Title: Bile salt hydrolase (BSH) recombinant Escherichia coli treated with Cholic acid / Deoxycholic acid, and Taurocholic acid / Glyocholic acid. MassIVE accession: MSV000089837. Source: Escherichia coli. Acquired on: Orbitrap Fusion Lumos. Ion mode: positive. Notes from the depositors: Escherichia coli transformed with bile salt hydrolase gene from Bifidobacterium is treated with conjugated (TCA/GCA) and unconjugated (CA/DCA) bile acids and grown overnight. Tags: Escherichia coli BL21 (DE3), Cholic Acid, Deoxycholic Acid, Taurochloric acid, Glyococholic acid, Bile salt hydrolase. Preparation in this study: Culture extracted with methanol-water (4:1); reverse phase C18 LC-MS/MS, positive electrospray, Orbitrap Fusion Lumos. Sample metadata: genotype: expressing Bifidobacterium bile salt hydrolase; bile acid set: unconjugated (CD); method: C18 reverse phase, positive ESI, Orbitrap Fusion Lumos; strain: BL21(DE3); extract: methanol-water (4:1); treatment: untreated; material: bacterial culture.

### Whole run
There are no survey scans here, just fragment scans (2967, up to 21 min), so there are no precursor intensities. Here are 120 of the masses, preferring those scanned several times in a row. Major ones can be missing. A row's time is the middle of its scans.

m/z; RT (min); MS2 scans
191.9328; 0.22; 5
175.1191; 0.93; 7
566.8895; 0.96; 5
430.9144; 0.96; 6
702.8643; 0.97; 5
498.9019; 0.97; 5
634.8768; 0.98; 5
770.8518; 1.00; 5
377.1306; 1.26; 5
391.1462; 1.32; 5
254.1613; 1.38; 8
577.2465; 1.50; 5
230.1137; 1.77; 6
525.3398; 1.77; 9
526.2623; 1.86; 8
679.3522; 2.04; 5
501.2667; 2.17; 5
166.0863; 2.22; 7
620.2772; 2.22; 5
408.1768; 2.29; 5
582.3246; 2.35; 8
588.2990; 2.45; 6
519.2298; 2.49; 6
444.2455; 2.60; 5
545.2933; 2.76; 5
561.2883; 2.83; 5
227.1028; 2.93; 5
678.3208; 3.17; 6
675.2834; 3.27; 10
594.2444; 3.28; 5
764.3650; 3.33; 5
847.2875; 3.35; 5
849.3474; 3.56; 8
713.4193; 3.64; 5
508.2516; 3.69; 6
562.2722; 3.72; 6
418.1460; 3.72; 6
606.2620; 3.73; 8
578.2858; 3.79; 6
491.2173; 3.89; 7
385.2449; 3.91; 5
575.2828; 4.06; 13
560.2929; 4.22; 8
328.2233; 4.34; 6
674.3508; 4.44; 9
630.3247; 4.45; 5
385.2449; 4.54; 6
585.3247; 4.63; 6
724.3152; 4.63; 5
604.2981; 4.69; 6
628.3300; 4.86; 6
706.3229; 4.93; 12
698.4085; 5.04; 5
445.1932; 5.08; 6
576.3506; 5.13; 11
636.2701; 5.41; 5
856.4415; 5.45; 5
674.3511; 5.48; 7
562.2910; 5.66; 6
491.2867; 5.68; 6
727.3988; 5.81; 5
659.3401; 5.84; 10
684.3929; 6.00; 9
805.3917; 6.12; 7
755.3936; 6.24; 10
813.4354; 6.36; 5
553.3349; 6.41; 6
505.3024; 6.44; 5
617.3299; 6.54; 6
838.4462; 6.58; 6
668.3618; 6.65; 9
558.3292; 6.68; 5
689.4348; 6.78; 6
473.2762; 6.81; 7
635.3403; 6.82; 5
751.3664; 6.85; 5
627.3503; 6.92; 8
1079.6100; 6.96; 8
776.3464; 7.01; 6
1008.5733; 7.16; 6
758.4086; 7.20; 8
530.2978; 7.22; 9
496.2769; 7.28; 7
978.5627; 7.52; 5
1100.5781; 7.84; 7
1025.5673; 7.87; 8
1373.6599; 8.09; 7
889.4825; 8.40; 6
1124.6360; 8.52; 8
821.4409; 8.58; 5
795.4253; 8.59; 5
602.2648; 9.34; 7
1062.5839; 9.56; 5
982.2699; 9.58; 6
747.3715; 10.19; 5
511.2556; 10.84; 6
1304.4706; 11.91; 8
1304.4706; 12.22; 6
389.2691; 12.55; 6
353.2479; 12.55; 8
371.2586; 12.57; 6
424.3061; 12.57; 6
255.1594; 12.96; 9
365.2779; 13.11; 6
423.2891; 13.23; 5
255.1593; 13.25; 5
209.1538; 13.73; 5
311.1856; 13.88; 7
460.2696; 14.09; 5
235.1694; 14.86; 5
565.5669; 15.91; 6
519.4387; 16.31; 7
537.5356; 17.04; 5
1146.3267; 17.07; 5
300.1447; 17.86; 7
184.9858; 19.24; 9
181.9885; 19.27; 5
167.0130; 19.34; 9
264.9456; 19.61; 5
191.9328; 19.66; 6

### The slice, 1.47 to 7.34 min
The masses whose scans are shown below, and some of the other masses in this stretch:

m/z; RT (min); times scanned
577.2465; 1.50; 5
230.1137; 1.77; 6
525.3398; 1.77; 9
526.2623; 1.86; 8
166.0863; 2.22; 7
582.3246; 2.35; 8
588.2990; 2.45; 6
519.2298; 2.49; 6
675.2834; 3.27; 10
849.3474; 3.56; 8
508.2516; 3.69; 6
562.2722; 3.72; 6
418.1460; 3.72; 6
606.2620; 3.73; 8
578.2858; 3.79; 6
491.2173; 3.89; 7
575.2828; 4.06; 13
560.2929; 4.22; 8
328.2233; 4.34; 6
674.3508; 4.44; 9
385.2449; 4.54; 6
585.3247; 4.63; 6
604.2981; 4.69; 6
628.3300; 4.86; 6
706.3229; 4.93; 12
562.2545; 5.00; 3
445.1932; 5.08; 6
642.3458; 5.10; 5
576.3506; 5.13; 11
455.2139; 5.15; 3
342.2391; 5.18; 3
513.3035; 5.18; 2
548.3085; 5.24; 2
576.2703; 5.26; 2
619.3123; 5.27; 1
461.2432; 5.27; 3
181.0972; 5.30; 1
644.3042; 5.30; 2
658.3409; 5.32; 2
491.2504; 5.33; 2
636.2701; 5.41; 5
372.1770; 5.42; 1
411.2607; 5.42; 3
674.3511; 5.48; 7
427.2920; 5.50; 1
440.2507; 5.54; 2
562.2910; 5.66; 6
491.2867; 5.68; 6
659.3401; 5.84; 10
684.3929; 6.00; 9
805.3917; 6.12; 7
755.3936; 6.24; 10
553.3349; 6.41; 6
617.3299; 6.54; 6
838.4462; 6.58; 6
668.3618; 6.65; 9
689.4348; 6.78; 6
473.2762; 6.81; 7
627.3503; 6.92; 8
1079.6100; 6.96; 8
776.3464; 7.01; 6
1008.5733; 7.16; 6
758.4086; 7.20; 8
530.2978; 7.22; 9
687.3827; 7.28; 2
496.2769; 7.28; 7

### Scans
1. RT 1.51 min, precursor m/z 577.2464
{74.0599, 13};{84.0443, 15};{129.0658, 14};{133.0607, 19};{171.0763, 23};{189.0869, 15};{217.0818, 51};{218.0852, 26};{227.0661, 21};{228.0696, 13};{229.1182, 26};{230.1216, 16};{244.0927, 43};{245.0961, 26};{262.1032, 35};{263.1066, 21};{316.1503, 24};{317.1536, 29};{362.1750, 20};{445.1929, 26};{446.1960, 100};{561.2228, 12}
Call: Ion C22H37N6O12+, likely [M+H]+ of C22H36N6O12; structure open. Estimated probability 0.98.
Peaks:
- m/z 74.0599 C3H8NO+
- m/z 84.0443 C4H6NO+
- m/z 129.0658 C5H9N2O2+
- m/z 133.0607 C4H9N2O3+
- m/z 171.0763 C7H11N2O3+
- m/z 189.0869 C7H13N2O4+
- m/z 217.0818 C8H13N2O5+
- m/z 227.0661 C9H11N2O5+
- m/z 229.1182 C10H17N2O4+
- m/z 244.0927 C9H14N3O5+
- m/z 245.0961 C18H13O+
- m/z 262.1032 C9H16N3O6+
- m/z 263.1066 C18H15O2+
- m/z 316.1503 C13H22N3O6+
- m/z 445.1929 C18H29N4O9+

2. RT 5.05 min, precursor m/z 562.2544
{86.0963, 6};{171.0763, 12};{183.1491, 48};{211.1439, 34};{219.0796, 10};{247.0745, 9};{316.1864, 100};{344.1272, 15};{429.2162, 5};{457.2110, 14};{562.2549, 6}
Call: Ion C23H40N5O9S+, likely [M+H]+ of C23H39N5O9S; structure open. Estimated probability 1.00.
Chance of each structure for C23H39N5O9S [M+H]+:
- CCC(C)C(NC(=O)C1CCCN1C(=O)C(CCSC)NC(=O)C(N)CC(=O)O)C(=O)NC(CO)C(=O)O (in silico), p=11%
- CSCCC(NC(=O)C(N)CC(=O)O)C(=O)N1CCCC1C(=O)NC(CC(C)C)C(=O)NC(CO)C(=O)O (in silico), p=6%
- not listed, p=83%
Peaks:
- m/z 86.0963 C5H12N+
- m/z 171.0763 C7H11N2O3+
- m/z 183.1491 C10H19N2O+
- m/z 211.1439 C11H19N2O2+
- m/z 316.1864 C14H26N3O5+
- m/z 344.1272 C14H22N3O5S+
- m/z 429.2162 C19H33N4O5S+
- m/z 457.2110 C20H33N4O6S+
- m/z 562.2549 C23H40N5O9S+ precursor

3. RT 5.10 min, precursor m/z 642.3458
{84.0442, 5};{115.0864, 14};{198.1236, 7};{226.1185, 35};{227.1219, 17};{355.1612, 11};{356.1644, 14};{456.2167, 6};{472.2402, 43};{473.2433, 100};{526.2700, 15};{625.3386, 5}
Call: Ion C28H48N7O10+, likely [M+H]+ of C28H47N7O10; structure open. Estimated probability 0.93.
Peaks:
- m/z 84.0442 C4H6NO+
- m/z 115.0864 C5H11N2O+
- m/z 198.1236 C9H16N3O2+
- m/z 226.1185 C10H16N3O3+
- m/z 355.1612 C15H23N4O6+
- m/z 472.2402 C20H34N5O8+

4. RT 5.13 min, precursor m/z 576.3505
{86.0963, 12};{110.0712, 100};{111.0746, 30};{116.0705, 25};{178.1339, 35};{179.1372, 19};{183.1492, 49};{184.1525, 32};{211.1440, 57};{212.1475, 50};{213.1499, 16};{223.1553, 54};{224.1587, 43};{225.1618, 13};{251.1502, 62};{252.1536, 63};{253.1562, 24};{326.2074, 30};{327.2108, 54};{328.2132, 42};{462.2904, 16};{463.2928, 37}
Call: Ion C28H46N7O6+, likely [M+H]+ of C28H45N7O6; structure open. Estimated probability 1.00. Class: Polypeptides.
Chance of each structure for C28H45N7O6 [M+H]+:
- CC(C)CC(NC(=O)C1CCCN1C(=O)C(CC(C)C)NC(=O)C(N)Cc1cnc[nH]1)C(=O)N1CCCC1C(=O)O, p=7%
- CC(C)CC(N)C(=O)NC(Cc1cnc[nH]1)C(=O)N1CCCC1C(=O)NC(CC(C)C)C(=O)N1CCCC1C(=O)O (in silico), p=3%
- not listed, p=90%
Peaks:
- m/z 86.0963 C5H12N+
- m/z 110.0712 C5H8N3+
- m/z 116.0705 C5H10NO2+
- m/z 178.1339 C10H16N3+
- m/z 183.1492 C10H19N2O+
- m/z 211.1440 C11H19N2O2+
- m/z 223.1553 C11H19N4O+
- m/z 251.1502 C12H19N4O2+
- m/z 326.2074 C16H28N3O4+
- m/z 328.2132 C18H26N5O+

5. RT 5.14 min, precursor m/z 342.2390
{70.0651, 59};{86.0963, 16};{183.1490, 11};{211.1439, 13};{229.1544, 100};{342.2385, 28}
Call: [M+H]+, C17H31N3O4, C(C)(CC)C(N)C(=O)N1CCCC1C(=O)NC(C(=O)O)C(C)CC, diprotin A [level 2] Isomers are not excluded.
Peaks:
- m/z 70.0651 C4H8N+
- m/z 86.0963 C5H12N+
- m/z 183.1490 C10H19N2O+
- m/z 211.1439 C11H19N2O2+
- m/z 229.1544 C11H21N2O3+
- m/z 342.2385 C17H32N3O4+ precursor

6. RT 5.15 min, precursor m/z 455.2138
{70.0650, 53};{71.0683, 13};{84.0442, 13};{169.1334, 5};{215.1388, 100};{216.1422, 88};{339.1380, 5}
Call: Ion C20H31N4O8+, likely [M+H]+ of C20H30N4O8; structure open. Estimated probability 0.96.
Chance of each structure:
- CC(C)C(NC(=O)C1CCCN1C(=O)C(CCC(=O)O)NC(=O)C1CCC(=O)N1)C(=O)O as [M+H]+ (in silico), p=14%
- CC(C)C(NC(=O)C1CCCN1C(=O)C(CCC(=O)O)NC(=O)C(N)CCC(=O)O)C(=O)O as [M+H-H2O]+ (in silico), p=6%
- not listed, p=80%
Peaks:
- m/z 70.0650 C4H8N+
- m/z 84.0442 C4H6NO+
- m/z 169.1334 C9H17N2O+
- m/z 215.1388 C10H19N2O3+

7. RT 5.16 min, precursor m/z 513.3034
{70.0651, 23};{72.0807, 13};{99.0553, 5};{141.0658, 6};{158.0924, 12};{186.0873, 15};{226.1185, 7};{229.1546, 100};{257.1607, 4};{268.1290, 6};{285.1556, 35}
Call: Ion C23H41N6O7+, likely [M+H]+ of C23H40N6O7; structure open. Estimated probability 0.93.
Chance of each structure for C23H40N6O7 [M+H]+:
- CCC(C)C(NC(=O)C1CCCN1C(=O)C(NC(=O)C(C)NC(=O)C(N)CC(N)=O)C(C)C)C(=O)O (in silico), p=10%
- CC(C)CC(NC(=O)C1CCCN1C(=O)C(NC(=O)C(C)NC(=O)C(N)CC(N)=O)C(C)C)C(=O)O (in silico), p=4%
- not listed, p=86%
Peaks:
- m/z 70.0651 C4H8N+
- m/z 72.0807 C4H10N+
- m/z 99.0553 C4H7N2O+
- m/z 141.0658 C6H9N2O2+
- m/z 158.0924 C6H12N3O2+
- m/z 186.0873 C7H12N3O3+
- m/z 226.1185 C10H16N3O3+
- m/z 229.1546 C11H21N2O3+
- m/z 257.1607 C11H21N4O3+
- m/z 268.1290 C12H18N3O4+
- m/z 285.1556 C12H21N4O4+

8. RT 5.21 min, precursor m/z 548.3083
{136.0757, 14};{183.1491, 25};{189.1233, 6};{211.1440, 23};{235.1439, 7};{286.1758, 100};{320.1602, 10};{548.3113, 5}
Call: Ion C27H42N5O7+, likely [M+H]+ of C27H41N5O7; structure open. Estimated probability 1.00.
Chance of each structure for C27H41N5O7 [M+H]+:
- CC(C)CC(NC(=O)C1CCCN1C(=O)C(NC(=O)C(N)Cc1ccc(O)cc1)C(C)C)C(=O)NCC(=O)O (in silico), p=6%
- CCC(C)C(NC(=O)C1CCCN1C(=O)C(NC(=O)C(N)Cc1ccc(O)cc1)C(C)C)C(=O)NCC(=O)O (in silico), p=5%
- not listed, p=89%
Peaks:
- m/z 136.0757 C8H10NO+
- m/z 183.1491 C10H19N2O+
- m/z 189.1233 C8H17N2O3+
- m/z 211.1440 C11H19N2O2+
- m/z 235.1439 C13H19N2O2+
- m/z 286.1758 C13H24N3O4+
- m/z 320.1602 C16H22N3O4+
- m/z 548.3113 C27H42N5O7+ precursor

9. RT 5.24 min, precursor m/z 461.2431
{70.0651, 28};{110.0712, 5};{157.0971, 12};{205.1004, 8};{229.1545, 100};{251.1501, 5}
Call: The ion is C20H37N4O6S+. Estimated probability 1.00.
Peaks:
- m/z 70.0651 C4H8N+
- m/z 110.0712 C5H8N3+
- m/z 157.0971 C7H13N2O2+
- m/z 229.1545 C11H21N2O3+
- m/z 251.1501 C12H19N4O2+

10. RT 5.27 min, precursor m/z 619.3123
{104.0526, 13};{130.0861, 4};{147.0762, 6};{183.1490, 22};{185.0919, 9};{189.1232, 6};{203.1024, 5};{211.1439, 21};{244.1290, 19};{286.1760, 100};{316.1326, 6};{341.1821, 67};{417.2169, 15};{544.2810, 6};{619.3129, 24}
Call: Ion C26H47N6O9S+, likely [M+H]+ of C26H46N6O9S; structure open. Estimated probability 0.92.
Peaks:
- m/z 104.0526 C4H10NS+
- m/z 130.0861 C6H12NO2+
- m/z 147.0762 C5H11N2O3+
- m/z 183.1490 C10H19N2O+
- m/z 185.0919 C8H13N2O3+
- m/z 189.1232 C8H17N2O3+
- m/z 203.1024 C8H15N2O4+
- m/z 211.1439 C11H19N2O2+
- m/z 244.1290 C10H18N3O4+
- m/z 286.1760 C13H24N3O4+
- m/z 341.1821 C15H25N4O5+
- m/z 417.2169 C18H33N4O5S+
- m/z 619.3129 C26H47N6O9S+ precursor

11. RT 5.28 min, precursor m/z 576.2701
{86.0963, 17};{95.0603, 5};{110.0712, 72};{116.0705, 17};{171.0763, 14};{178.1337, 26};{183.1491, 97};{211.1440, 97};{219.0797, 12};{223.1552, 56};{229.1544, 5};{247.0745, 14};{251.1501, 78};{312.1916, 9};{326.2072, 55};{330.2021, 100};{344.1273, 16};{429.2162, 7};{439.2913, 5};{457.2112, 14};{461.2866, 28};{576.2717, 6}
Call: Ion C24H42N5O9S+, likely [M+H]+ of C24H41N5O9S; structure open. Estimated probability 0.92.
Peaks:
- m/z 86.0963 C5H12N+
- m/z 95.0603 C5H7N2+
- m/z 110.0712 C5H8N3+
- m/z 116.0705 C5H10NO2+
- m/z 171.0763 C7H11N2O3+
- m/z 178.1337 C10H16N3+
- m/z 183.1491 C10H19N2O+
- m/z 211.1440 C11H19N2O2+
- m/z 223.1552 C11H19N4O+
- m/z 229.1544 C11H21N2O3+
- m/z 251.1501 C12H19N4O2+
- m/z 312.1916 C15H26N3O4+
- m/z 326.2072 C16H28N3O4+
- m/z 330.2021 C15H28N3O5+
- m/z 344.1273 C14H22N3O5S+
- m/z 429.2162 C19H33N4O5S+
- m/z 439.2913 C22H39N4O5+
- m/z 457.2112 C20H33N4O6S+
- m/z 461.2866 C22H41N2O8+
- m/z 576.2717 C24H42N5O9S+ precursor

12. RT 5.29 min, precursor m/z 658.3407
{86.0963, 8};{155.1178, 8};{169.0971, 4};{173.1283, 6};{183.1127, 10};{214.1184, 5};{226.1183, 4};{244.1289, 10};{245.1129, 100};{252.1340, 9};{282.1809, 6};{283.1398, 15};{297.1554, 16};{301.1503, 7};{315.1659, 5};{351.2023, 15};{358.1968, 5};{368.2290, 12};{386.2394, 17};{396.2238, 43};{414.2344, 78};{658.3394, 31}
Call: Ion C28H48N7O11+, likely [M+H]+ of C28H47N7O11; structure open. Estimated probability 0.97.
Peaks:
- m/z 86.0963 C5H12N+
- m/z 155.1178 C8H15N2O+
- m/z 169.0971 C8H13N2O2+
- m/z 173.1283 C8H17N2O2+
- m/z 183.1127 C9H15N2O2+
- m/z 214.1184 C9H16N3O3+
- m/z 226.1183 C10H16N3O3+
- m/z 244.1289 C10H18N3O4+
- m/z 245.1129 C10H17N2O5+
- m/z 252.1340 C12H18N3O3+
- m/z 282.1809 C14H24N3O3+
- m/z 283.1398 C12H19N4O4+
- m/z 297.1554 C13H21N4O4+
- m/z 301.1503 C12H21N4O5+
- m/z 315.1659 C13H23N4O5+
- m/z 351.2023 C17H27N4O4+
- m/z 358.1968 C16H28N3O6+
- m/z 368.2290 C17H30N5O4+
- m/z 386.2394 C17H32N5O5+
- m/z 396.2238 C18H30N5O5+
- m/z 414.2344 C18H32N5O6+
- m/z 658.3394 C28H48N7O11+ precursor

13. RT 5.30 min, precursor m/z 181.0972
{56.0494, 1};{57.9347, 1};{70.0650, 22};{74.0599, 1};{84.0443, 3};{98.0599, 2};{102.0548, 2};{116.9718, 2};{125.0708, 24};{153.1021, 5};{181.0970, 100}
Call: The ion is C9H13N2O2+. Estimated probability 0.99.
Chance of each structure for C9H12N2O2 [M+H]+:
- CC=C1NC(=O)C2CCCN2C1=O, p=18%
- not listed, p=82%
Peaks:
- m/z 56.0494 C3H6N+
- m/z 70.0650 C4H8N+
- m/z 74.0599 C3H8NO+
- m/z 84.0443 C4H6NO+ (C5H7NO lost)
- m/z 98.0599 C5H8NO+ (C4H5NO lost)
- m/z 102.0548 C4H8NO2+ (C5H5N lost)
- m/z 125.0708 C6H9N2O+ (C3H4O lost)
- m/z 153.1021 C8H13N2O+ (CO lost)
- m/z 181.0970 C9H13N2O2+ precursor

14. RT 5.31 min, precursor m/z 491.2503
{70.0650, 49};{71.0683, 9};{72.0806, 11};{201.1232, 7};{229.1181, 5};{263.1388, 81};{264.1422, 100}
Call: The ion is C24H35N4O7+. Estimated probability 1.00. Class: Carboxylic acids and derivatives.
Peaks:
- m/z 70.0650 C4H8N+
- m/z 72.0806 C4H10N+
- m/z 201.1232 C9H17N2O3+
- m/z 229.1181 C10H17N2O4+
- m/z 263.1388 C14H19N2O3+

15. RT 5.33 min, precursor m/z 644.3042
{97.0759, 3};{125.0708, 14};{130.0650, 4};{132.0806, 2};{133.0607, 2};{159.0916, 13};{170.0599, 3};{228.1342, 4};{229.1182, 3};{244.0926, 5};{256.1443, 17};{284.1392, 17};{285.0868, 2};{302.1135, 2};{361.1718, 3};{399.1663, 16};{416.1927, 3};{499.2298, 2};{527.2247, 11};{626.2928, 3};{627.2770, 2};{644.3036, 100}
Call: Ion C30H42N7O9+, likely [M+H]+ of C30H41N7O9; structure open. Estimated probability 1.00. Class: Polypeptides.
Chance of each structure for C30H41N7O9 [M+H]+:
- CC(C)C(NC(=O)C(CCC(N)=O)NC(=O)C(CC(=O)O)NC(=O)C(Cc1c[nH]c2ccccc12)NC(=O)C1CCCN1)C(=O)O (in silico), p=20%
- not listed, p=80%
Peaks:
- m/z 97.0759 C5H9N2+
- m/z 125.0708 C6H9N2O+
- m/z 130.0650 C9H8N+
- m/z 132.0806 C9H10N+
- m/z 133.0607 C4H9N2O3+
- m/z 159.0916 C10H11N2+
- m/z 170.0599 C11H8NO+
- m/z 228.1342 C10H18N3O3+
- m/z 229.1182 C10H17N2O4+
- m/z 244.0926 C9H14N3O5+
- m/z 256.1443 C15H18N3O+
- m/z 284.1392 C16H18N3O2+
- m/z 285.0868 C15H13N2O4+
- m/z 302.1135 C15H16N3O4+
- m/z 361.1718 C14H25N4O7+
- m/z 399.1663 C20H23N4O5+
- m/z 416.1927 C20H26N5O5+
- m/z 499.2298 C24H31N6O6+
- m/z 527.2247 C25H31N6O7+
- m/z 626.2928 C30H40N7O8+ (H2O lost)
- m/z 627.2770 C30H39N6O9+ (NH3 lost)
- m/z 644.3036 C30H42N7O9+ precursor

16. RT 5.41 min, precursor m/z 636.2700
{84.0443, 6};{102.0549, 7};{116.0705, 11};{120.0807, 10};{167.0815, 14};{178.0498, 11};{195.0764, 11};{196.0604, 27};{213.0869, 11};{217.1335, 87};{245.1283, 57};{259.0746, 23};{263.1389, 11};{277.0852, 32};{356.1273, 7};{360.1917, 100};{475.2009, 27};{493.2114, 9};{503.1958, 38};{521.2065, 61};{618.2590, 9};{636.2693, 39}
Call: Ion C29H42N5O9S+, likely [M+H]+ of C29H41N5O9S; structure open. Estimated probability 0.99.
Chance of each structure for C29H41N5O9S [M+H]+:
- CS(=O)CCC(NC(=O)C(N)CCC(=O)O)C(=O)N1CCCC1C(=O)NC(Cc1ccccc1)C(=O)N1CCCC1C(=O)O (in silico), p=22%
- not listed, p=78%
Peaks:
- m/z 84.0443 C4H6NO+
- m/z 102.0549 C4H8NO2+
- m/z 116.0705 C5H10NO2+
- m/z 120.0807 C8H10N+
- m/z 167.0815 C8H11N2O2+
- m/z 178.0498 C9H8NO3+
- m/z 195.0764 C9H11N2O3+
- m/z 196.0604 C9H10NO4+
- m/z 213.0869 C9H13N2O4+
- m/z 217.1335 C13H17N2O+
- m/z 245.1283 C14H17N2O2+
- m/z 263.1389 C14H19N2O3+
- m/z 356.1273 C15H22N3O5S+
- m/z 475.2009 C23H31N4O5S+
- m/z 493.2114 C23H33N4O6S+
- m/z 503.1958 C24H31N4O6S+
- m/z 521.2065 C24H33N4O7S+
- m/z 618.2590 C29H40N5O8S+ (H2O lost)
- m/z 636.2693 C29H42N5O9S+ precursor

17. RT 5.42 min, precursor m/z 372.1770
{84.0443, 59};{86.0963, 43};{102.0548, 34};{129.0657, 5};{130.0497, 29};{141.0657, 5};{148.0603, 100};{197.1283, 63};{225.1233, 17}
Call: Ion C16H26N3O7+, likely [M+H]+ of C16H25N3O7; structure open. Estimated probability 0.93. Class: Polypeptides.
Chance of each structure:
- CC(C)CC(NC(=O)C1CCC(=O)N1)C(=O)NC(CCC(=O)O)C(=O)O as [M+H]+ (in silico), p=15%
- Glu-Leu-Glu, CC(C)CC(NC(=O)C(N)CCC(=O)O)C(=O)NC(CCC(=O)O)C(=O)O as [M+H-H2O]+, p=10%
- not listed, p=75%
Peaks:
- m/z 84.0443 C4H6NO+
- m/z 86.0963 C5H12N+
- m/z 102.0548 C4H8NO2+
- m/z 129.0657 C5H9N2O2+
- m/z 130.0497 C5H8NO3+
- m/z 141.0657 C6H9N2O2+
- m/z 197.1283 C10H17N2O2+
- m/z 225.1233 C11H17N2O3+

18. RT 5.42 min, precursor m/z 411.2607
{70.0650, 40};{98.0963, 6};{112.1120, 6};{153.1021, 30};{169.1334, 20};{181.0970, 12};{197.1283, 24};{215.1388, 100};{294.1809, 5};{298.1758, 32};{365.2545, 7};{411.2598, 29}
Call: Ion C20H35N4O5+, likely [M+H]+ of C20H34N4O5; structure open. Estimated probability 0.98. Class: Polypeptides.
Peaks:
- m/z 70.0650 C4H8N+
- m/z 98.0963 C6H12N+
- m/z 112.1120 C7H14N+
- m/z 153.1021 C8H13N2O+
- m/z 169.1334 C9H17N2O+
- m/z 181.0970 C9H13N2O2+
- m/z 197.1283 C10H17N2O2+
- m/z 215.1388 C10H19N2O3+
- m/z 294.1809 C15H24N3O3+
- m/z 298.1758 C14H24N3O4+
- m/z 365.2545 C19H33N4O3+ (CH2O2 lost)
- m/z 411.2598 C20H35N4O5+ precursor

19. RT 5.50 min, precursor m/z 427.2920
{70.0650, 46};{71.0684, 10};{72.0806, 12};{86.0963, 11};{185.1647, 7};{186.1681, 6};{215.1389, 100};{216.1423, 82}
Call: Ion C21H39N4O5+, likely [M+H]+ of C21H38N4O5; structure open. Estimated probability 0.95. Class: Polypeptides.
Chance of each structure for C21H38N4O5 [M+H]+:
- CC(C)CC(NC(=O)C(N)C(C)C)C(=O)N1CCCC1C(=O)NC(C(=O)O)C(C)C, p=15%
- CCC(C)C(NC(=O)C(N)C(C)C)C(=O)N1CCCC1C(=O)NC(C(=O)O)C(C)C (in silico), p=7%
- not listed, p=78%
Peaks:
- m/z 70.0650 C4H8N+
- m/z 72.0806 C4H10N+
- m/z 86.0963 C5H12N+
- m/z 185.1647 C10H21N2O+
- m/z 215.1389 C10H19N2O3+

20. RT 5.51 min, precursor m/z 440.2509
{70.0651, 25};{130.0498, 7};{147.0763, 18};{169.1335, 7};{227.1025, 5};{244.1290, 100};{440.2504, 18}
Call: Ion C20H34N5O6+, likely [M+H]+ of C20H33N5O6; structure open. Estimated probability 1.00. Class: Polypeptides.
Chance of each structure for C20H33N5O6 [M+H]+:
- CC(C)C(NC(=O)C1CCCN1)C(=O)N1CCCC1C(=O)NC(CCC(N)=O)C(=O)O (in silico), p=22%
- not listed, p=78%
Peaks:
- m/z 70.0651 C4H8N+
- m/z 130.0498 C5H8NO3+
- m/z 147.0763 C5H11N2O3+
- m/z 169.1335 C9H17N2O+
- m/z 227.1025 C10H15N2O4+
- m/z 244.1290 C10H18N3O4+
- m/z 440.2504 C20H34N5O6+ precursor

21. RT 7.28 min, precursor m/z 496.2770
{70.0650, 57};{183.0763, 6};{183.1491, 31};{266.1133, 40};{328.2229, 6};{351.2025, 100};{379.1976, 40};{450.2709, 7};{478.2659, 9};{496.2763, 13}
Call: Ion C23H38N5O7+, likely [M+H]+ of C23H37N5O7; structure open. Estimated probability 0.93.
Chance of each structure for C23H37N5O7 [M+H]+:
- CCC(C)C(NC(=O)C1CCCN1C(=O)CNC(=O)C1CCC(=O)N1)C(=O)NC(C(=O)O)C(C)C (in silico), p=8%
- CC(C)CC(NC(=O)C1CCCN1C(=O)CNC(=O)C1CCC(=O)N1)C(=O)NC(C(=O)O)C(C)C (in silico), p=6%
- not listed, p=86%
Peaks:
- m/z 70.0650 C4H8N+
- m/z 183.0763 C8H11N2O3+
- m/z 183.1491 C10H19N2O+
- m/z 266.1133 C12H16N3O4+
- m/z 328.2229 C16H30N3O4+
- m/z 351.2025 C17H27N4O4+
- m/z 379.1976 C18H27N4O5+
- m/z 450.2709 C22H36N5O5+ (CH2O2 lost)
- m/z 478.2659 C23H36N5O6+ (H2O lost)
- m/z 496.2763 C23H38N5O7+ precursor

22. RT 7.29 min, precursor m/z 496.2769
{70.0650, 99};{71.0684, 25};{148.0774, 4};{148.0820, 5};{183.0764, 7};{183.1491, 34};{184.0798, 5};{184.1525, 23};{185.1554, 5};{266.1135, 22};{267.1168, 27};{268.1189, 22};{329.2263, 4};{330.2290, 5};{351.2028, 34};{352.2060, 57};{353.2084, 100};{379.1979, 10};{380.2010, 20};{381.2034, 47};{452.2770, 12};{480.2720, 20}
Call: Ion C23H38N5O7+, likely [M+H]+ of C23H37N5O7; structure open. Estimated probability 0.98. Class: Polypeptides.
Peaks:
- m/z 70.0650 C4H8N+
- m/z 183.0764 C8H11N2O3+
- m/z 183.1491 C10H19N2O+
- m/z 266.1135 C12H16N3O4+
- m/z 268.1189 C14H14N5O+
- m/z 330.2290 C18H28N5O+
- m/z 351.2028 C17H27N4O4+
- m/z 353.2084 C21H27N3O2+•
- m/z 379.1979 C18H27N4O5+
- m/z 381.2034 C22H27N3O3+•

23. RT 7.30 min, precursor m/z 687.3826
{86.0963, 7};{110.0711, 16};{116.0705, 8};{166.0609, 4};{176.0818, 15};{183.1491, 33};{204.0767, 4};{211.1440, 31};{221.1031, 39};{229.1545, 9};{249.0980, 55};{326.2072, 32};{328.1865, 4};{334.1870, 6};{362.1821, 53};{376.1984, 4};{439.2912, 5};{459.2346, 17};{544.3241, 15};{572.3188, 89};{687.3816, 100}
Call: Ion C33H51N8O8+, likely [M+H]+ of C33H50N8O8; structure open. Estimated probability 0.97.
Chance of each structure for C33H50N8O8 [M+H]+:
- CC(C)CC(NC(=O)C1CCCN1C(=O)C(CC(C)C)NC(=O)C(Cc1cnc[nH]1)NC(=O)C1CCC(=O)N1)C(=O)N1CCCC1C(=O)O (in silico), p=7%
- CCC(C)C(NC(=O)C1CCCN1C(=O)C(CC(C)C)NC(=O)C(Cc1cnc[nH]1)NC(=O)C1CCC(=O)N1)C(=O)N1CCCC1C(=O)O (in silico), p=5%
- not listed, p=88%
Peaks:
- m/z 86.0963 C5H12N+
- m/z 110.0711 C5H8N3+
- m/z 116.0705 C5H10NO2+
- m/z 166.0609 C7H8N3O2+
- m/z 176.0818 C9H10N3O+
- m/z 183.1491 C10H19N2O+
- m/z 204.0767 C10H10N3O2+
- m/z 211.1440 C11H19N2O2+
- m/z 221.1031 C10H13N4O2+
- m/z 229.1545 C11H21N2O3+
- m/z 249.0980 C11H13N4O3+
- m/z 326.2072 C16H28N3O4+
- m/z 328.1865 C15H26N3O5+
- m/z 334.1870 C16H24N5O3+
- m/z 362.1821 C17H24N5O4+
- m/z 376.1984 C18H26N5O4+
- m/z 459.2346 C22H31N6O5+
- m/z 544.3241 C27H42N7O5+
- m/z 572.3188 C28H42N7O6+
- m/z 687.3816 C33H51N8O8+ precursor

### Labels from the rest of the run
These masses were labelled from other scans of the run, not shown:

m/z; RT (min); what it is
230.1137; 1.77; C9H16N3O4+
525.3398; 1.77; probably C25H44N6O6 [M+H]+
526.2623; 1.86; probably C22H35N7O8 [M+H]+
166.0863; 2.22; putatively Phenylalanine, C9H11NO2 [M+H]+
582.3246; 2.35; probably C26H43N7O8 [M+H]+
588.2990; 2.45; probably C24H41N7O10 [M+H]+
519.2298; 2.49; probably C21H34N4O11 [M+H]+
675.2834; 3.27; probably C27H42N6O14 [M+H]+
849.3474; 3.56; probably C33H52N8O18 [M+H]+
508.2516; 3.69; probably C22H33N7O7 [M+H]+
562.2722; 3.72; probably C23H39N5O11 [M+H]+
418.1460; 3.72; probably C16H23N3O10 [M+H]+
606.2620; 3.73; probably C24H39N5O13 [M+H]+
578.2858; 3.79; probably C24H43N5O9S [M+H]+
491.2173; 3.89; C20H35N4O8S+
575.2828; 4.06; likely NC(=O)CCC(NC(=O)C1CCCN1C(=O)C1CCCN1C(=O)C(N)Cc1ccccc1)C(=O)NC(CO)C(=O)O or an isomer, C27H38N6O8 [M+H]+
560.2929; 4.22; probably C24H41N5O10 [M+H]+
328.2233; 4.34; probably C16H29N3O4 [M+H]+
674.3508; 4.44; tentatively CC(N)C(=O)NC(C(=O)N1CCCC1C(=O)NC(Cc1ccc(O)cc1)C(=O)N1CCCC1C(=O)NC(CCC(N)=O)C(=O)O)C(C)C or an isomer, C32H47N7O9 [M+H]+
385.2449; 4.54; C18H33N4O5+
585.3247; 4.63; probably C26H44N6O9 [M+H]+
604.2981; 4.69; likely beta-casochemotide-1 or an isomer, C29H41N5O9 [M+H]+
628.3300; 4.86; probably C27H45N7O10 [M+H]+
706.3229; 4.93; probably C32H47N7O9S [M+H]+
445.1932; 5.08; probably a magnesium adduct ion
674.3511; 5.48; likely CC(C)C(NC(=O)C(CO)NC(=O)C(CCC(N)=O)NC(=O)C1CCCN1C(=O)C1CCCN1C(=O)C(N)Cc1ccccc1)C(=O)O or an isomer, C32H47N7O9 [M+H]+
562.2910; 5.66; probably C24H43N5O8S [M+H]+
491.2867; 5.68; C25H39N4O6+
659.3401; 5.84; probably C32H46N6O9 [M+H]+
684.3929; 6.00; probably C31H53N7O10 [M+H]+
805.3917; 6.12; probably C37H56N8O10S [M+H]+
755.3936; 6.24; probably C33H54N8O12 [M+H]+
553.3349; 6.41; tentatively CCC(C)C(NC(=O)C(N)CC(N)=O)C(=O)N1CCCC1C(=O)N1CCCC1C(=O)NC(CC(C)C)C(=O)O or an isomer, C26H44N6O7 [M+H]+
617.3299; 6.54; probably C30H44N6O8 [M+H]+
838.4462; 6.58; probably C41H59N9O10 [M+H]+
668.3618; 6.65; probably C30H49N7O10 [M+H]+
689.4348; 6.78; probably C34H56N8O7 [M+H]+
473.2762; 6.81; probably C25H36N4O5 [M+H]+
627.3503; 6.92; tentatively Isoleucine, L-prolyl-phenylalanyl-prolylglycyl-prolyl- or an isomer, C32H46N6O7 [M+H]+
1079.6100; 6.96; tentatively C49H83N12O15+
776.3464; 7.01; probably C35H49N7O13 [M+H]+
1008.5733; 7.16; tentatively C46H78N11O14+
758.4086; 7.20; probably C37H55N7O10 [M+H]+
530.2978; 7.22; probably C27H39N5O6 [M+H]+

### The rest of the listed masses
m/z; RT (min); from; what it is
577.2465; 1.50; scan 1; probably C22H36N6O12 [M+H]+
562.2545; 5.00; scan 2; probably C23H39N5O9S [M+H]+
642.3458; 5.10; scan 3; probably C28H47N7O10 [M+H]+
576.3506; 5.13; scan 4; probably C28H45N7O6 [M+H]+
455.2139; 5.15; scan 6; probably C20H30N4O8 [M+H]+
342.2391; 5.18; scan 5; putatively diprotin A or an isomer, C17H31N3O4 [M+H]+
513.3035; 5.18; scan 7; probably C23H40N6O7 [M+H]+
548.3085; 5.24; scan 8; probably C27H41N5O7 [M+H]+
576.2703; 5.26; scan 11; probably C24H41N5O9S [M+H]+
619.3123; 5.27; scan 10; probably C26H46N6O9S [M+H]+
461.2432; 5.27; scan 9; C20H37N4O6S+
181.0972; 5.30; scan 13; C9H13N2O2+
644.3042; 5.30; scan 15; probably C30H41N7O9 [M+H]+
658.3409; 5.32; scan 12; probably C28H47N7O11 [M+H]+
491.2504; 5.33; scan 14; C24H35N4O7+
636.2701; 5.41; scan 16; probably C29H41N5O9S [M+H]+
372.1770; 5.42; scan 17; probably C16H25N3O7 [M+H]+
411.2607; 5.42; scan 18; probably C20H34N4O5 [M+H]+
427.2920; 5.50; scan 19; probably C21H38N4O5 [M+H]+
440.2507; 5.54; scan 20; probably C20H33N5O6 [M+H]+
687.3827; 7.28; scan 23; probably C33H50N8O8 [M+H]+
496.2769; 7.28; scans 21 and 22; probably C23H37N5O7 [M+H]+